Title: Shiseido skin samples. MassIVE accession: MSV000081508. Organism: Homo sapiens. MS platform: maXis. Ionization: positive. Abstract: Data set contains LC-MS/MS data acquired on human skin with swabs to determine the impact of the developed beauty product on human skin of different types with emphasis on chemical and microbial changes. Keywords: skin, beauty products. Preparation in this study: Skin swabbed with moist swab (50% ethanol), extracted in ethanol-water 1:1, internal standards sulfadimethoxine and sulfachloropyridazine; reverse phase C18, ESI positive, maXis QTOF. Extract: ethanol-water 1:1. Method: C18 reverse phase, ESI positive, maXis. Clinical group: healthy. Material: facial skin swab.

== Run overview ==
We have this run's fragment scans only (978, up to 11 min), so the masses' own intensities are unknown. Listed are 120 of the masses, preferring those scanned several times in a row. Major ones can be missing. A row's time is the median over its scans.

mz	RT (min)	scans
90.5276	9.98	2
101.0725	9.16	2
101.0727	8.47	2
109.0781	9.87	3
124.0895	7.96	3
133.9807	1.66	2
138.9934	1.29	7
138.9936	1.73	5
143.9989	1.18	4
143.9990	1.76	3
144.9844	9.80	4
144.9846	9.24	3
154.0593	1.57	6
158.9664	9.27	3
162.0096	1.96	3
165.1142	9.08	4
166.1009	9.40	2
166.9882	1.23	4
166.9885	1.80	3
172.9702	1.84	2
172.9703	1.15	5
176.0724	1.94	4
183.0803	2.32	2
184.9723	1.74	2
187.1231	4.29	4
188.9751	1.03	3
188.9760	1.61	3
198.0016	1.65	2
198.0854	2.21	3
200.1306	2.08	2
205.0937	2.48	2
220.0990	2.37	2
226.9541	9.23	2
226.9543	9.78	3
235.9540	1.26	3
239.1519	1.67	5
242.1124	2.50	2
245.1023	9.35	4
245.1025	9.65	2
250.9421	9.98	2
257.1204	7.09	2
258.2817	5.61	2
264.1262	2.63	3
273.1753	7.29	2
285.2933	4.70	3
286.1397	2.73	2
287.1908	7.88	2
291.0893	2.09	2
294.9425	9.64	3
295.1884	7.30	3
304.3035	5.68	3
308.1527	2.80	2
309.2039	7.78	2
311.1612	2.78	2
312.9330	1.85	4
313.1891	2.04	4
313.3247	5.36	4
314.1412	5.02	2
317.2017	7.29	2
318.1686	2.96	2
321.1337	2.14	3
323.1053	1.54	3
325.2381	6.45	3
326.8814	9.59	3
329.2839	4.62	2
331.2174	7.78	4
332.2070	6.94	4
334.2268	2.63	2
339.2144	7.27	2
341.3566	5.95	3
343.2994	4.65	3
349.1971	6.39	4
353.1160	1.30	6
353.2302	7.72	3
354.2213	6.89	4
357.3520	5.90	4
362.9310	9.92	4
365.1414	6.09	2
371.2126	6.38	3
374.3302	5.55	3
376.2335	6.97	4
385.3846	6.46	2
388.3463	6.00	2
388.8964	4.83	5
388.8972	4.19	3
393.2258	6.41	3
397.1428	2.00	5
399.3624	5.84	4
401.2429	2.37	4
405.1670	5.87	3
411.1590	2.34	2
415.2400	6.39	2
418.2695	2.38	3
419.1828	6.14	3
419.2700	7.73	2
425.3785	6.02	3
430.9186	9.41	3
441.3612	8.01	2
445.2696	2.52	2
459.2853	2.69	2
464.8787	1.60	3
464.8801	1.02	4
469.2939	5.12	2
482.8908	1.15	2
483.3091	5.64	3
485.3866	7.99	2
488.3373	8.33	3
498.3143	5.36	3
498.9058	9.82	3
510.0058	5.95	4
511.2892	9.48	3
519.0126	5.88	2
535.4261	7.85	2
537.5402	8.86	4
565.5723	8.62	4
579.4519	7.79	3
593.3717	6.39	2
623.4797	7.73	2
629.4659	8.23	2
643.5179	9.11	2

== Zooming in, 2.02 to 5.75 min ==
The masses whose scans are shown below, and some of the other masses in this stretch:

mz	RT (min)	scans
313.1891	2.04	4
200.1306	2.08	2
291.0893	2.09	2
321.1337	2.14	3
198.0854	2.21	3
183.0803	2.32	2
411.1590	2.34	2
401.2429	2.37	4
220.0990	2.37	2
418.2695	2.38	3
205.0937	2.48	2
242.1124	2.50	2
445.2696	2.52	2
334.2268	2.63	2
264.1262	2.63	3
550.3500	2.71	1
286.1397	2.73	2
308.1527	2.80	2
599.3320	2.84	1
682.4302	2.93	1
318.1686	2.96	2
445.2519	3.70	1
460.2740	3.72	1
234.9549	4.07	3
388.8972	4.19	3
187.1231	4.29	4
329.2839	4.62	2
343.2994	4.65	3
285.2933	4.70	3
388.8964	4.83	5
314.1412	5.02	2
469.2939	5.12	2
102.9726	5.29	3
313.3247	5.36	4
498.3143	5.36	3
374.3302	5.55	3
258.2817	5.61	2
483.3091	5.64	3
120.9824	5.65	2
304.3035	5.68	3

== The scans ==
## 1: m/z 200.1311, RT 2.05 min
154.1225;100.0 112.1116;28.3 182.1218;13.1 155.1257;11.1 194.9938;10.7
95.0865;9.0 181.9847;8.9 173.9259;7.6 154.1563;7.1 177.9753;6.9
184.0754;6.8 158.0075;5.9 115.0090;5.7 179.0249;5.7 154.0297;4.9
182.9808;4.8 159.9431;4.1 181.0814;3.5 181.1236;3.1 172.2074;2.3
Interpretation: Precursor loses H2O to 182.1218. No confident formula. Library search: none.

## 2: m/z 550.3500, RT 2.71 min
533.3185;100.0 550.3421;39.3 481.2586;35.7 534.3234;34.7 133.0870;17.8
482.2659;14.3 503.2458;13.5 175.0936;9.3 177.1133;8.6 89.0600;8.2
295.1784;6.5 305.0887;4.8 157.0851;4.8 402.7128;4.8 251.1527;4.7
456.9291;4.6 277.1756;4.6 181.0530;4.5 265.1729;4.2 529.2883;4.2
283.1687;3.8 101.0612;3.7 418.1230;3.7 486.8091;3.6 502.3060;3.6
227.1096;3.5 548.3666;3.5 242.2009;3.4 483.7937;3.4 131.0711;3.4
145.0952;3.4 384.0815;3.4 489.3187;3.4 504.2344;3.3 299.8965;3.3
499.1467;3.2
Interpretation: Ion formula probably C23H52NO13+. A better scan would help confirm this.

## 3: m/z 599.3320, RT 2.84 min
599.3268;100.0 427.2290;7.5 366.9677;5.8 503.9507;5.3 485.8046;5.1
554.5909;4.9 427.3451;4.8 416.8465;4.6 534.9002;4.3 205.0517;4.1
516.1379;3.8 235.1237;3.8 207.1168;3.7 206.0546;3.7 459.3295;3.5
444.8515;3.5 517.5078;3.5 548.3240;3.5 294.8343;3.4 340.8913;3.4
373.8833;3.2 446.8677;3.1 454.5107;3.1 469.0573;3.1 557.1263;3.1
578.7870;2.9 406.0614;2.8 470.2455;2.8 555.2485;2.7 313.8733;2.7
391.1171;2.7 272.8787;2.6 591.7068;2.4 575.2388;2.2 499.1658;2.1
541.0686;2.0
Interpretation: Ion formula probably C25H52NaO14+. Another ion of the same compound would help confirm this.

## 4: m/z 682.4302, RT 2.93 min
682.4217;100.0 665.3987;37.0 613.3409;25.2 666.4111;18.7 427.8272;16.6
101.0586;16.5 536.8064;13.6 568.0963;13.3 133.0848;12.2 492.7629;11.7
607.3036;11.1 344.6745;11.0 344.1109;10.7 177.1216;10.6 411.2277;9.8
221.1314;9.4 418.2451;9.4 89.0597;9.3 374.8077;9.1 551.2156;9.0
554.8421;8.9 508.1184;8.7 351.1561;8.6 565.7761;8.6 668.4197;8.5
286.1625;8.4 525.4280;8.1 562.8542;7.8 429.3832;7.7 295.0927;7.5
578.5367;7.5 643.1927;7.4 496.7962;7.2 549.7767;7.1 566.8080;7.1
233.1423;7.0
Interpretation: Precursor loses NH3 to 665.3987. Ion formula probably C29H64NO16+. A better scan would help confirm this.

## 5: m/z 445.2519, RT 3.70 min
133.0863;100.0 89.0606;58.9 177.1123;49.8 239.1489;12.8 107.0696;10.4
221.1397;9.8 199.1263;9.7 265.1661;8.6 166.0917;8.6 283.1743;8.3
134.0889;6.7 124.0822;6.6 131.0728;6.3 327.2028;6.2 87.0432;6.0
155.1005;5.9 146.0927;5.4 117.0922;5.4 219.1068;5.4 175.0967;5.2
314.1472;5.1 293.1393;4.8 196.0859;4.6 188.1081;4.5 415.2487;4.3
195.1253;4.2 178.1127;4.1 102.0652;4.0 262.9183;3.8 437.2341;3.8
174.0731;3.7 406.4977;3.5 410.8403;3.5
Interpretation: No confident formula. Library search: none.

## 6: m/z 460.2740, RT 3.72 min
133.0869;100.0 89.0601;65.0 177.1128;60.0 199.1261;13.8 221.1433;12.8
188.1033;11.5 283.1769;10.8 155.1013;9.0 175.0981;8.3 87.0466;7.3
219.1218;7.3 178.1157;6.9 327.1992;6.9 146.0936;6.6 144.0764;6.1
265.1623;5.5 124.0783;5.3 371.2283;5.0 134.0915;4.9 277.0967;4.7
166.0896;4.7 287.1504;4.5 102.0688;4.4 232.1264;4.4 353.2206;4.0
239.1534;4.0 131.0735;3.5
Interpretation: Likely formula C19H38O11 ([M+NH4]+, ion C19H42NO11+). A better scan would help confirm this.
Structure candidates for C19H38O11 [M+NH4]+, most likely first: O=C(O)CCOCCOCCOCCOCCOCCOCCOCCOCCO, p=38%; COC(=O)COCCOCCOCCOCCOCCOCCOCCOCCO, p=4%; other, p=58%

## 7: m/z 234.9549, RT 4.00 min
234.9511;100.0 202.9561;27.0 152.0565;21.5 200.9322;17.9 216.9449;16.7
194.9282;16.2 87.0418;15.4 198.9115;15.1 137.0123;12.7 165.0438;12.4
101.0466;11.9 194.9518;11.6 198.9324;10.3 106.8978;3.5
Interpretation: Precursor loses H2O to 216.9449, 2 H2O to 198.9324. No confident formula. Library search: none.

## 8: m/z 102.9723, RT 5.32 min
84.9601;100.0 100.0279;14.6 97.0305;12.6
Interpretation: Likely inorganic or metal-containing ion. A better scan would help confirm this.

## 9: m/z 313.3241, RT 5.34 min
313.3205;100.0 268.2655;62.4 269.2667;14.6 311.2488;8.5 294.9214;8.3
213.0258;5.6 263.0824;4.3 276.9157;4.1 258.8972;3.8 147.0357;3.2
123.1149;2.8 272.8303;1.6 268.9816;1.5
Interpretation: Precursor loses C2H7N to 268.2655. Ion formula probably C19H41N2O+. A better scan would help confirm this.
Structure candidates for C19H40N2O [M+H]+, most likely first: N-[3-(dimethylamino)propyl]tetradecanamide, CCCCCCCCCCCCCC(=O)NCCCN(C)C, p=12%; N-[2-(dimethylamino)ethyl]pentadecanamide, CCCCCCCCCCCCCCC(=O)NCCN(C)C, p=6%; other, p=82%

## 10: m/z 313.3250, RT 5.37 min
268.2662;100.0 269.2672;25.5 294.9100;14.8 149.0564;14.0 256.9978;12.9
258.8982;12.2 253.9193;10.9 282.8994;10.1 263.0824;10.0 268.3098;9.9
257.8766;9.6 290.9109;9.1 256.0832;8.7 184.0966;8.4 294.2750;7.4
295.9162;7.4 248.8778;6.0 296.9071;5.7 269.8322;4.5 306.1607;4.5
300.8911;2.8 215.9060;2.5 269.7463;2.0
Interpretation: Precursor loses C2H7N to 268.2662. Ion formula probably C19H41N2O+. A better scan would help confirm this.

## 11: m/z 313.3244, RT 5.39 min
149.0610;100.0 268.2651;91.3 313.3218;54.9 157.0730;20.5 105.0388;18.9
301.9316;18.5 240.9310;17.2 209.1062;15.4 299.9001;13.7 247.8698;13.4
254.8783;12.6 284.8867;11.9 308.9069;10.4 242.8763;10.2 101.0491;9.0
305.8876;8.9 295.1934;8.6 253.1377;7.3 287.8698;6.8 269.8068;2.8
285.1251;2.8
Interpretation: Precursor loses C2H7N to 268.2651. Ion formula probably C19H41N2O+. A better scan would help confirm this. Some main peaks are unassigned, so the spectrum may be mixed.

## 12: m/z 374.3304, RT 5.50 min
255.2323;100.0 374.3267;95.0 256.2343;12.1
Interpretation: Ion formula probably C21H44NO4+. A better scan would help confirm this.

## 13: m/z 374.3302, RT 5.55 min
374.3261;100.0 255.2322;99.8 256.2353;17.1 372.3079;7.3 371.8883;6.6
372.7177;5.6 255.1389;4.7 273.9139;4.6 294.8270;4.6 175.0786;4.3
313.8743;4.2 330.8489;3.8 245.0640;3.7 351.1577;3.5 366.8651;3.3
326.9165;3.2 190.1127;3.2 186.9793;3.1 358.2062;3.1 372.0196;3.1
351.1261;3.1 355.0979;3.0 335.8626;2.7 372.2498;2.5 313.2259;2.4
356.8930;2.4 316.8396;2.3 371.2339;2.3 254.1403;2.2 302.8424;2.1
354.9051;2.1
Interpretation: Ion formula probably C21H44NO4+. A better scan would help confirm this.

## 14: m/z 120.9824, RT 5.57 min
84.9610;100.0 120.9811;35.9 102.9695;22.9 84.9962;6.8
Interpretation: Likely inorganic or metal-containing ion. A better scan would help confirm this.

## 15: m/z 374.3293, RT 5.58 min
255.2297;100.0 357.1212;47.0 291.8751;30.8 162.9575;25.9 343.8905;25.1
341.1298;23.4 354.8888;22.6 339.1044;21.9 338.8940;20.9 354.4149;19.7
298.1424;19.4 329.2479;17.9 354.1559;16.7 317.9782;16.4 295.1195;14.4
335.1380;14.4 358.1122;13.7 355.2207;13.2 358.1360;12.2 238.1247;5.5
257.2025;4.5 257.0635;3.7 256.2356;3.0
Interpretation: Ion formula probably C21H44NO4+. A better scan would help confirm this. Some main peaks are unassigned, so the spectrum may be mixed.

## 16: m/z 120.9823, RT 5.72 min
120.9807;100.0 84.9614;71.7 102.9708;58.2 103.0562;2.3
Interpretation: Likely inorganic or metal-containing ion. A better scan would help confirm this.

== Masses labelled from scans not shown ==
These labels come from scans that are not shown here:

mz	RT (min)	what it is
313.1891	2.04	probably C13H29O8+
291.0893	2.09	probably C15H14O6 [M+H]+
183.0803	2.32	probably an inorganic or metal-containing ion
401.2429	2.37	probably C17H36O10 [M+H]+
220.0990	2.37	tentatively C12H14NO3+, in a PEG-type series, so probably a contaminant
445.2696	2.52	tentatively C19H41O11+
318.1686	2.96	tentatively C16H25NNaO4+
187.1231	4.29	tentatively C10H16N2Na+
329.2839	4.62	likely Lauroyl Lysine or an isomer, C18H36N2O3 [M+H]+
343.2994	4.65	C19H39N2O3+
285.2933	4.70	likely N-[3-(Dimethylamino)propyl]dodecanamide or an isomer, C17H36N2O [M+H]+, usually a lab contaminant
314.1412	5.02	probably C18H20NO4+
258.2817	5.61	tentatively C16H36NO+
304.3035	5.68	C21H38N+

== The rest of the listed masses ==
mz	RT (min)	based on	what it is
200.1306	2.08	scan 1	unlabelled
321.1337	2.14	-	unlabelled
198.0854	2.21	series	likely an ethoxylated polymer, in a series 44.026 Da apart in neutral mass
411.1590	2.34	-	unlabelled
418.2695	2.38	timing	probably [M+NH4]+ of the molecule that gives 401.2429 (C17H36O10)
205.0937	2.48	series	likely an ethoxylated polymer, in a series 44.026 Da apart in neutral mass
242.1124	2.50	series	likely an ethoxylated polymer, in a series 44.026 Da apart in neutral mass
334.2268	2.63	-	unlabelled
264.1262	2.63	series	likely an ethoxylated polymer, in a series 44.026 Da apart in neutral mass
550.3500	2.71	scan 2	tentatively C23H52NO13+
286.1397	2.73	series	likely an ethoxylated polymer, in a series 44.026 Da apart in neutral mass
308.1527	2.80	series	likely an ethoxylated polymer, in a series 44.026 Da apart in neutral mass
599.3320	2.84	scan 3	tentatively C25H52NaO14+
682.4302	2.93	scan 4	tentatively C29H64NO16+
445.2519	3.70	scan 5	unlabelled
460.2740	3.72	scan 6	probably C19H38O11 [M+NH4]+
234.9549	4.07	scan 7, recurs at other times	unlabelled (perhaps background, or a peak's tail)
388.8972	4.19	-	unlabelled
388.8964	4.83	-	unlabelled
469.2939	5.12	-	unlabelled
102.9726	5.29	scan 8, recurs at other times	probably an inorganic or metal-containing ion (perhaps background, or a peak's tail)
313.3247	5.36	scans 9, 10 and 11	tentatively C19H41N2O+
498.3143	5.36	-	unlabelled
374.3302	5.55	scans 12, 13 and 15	tentatively C21H44NO4+
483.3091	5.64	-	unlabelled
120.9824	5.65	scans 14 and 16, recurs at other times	probably an inorganic or metal-containing ion (perhaps background, or a peak's tail)

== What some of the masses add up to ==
- At 2.37 min, 2 masses probably come from one molecule, C17H36O10: 401.2429 [M+H]+ and 418.2695 [M+NH4]+.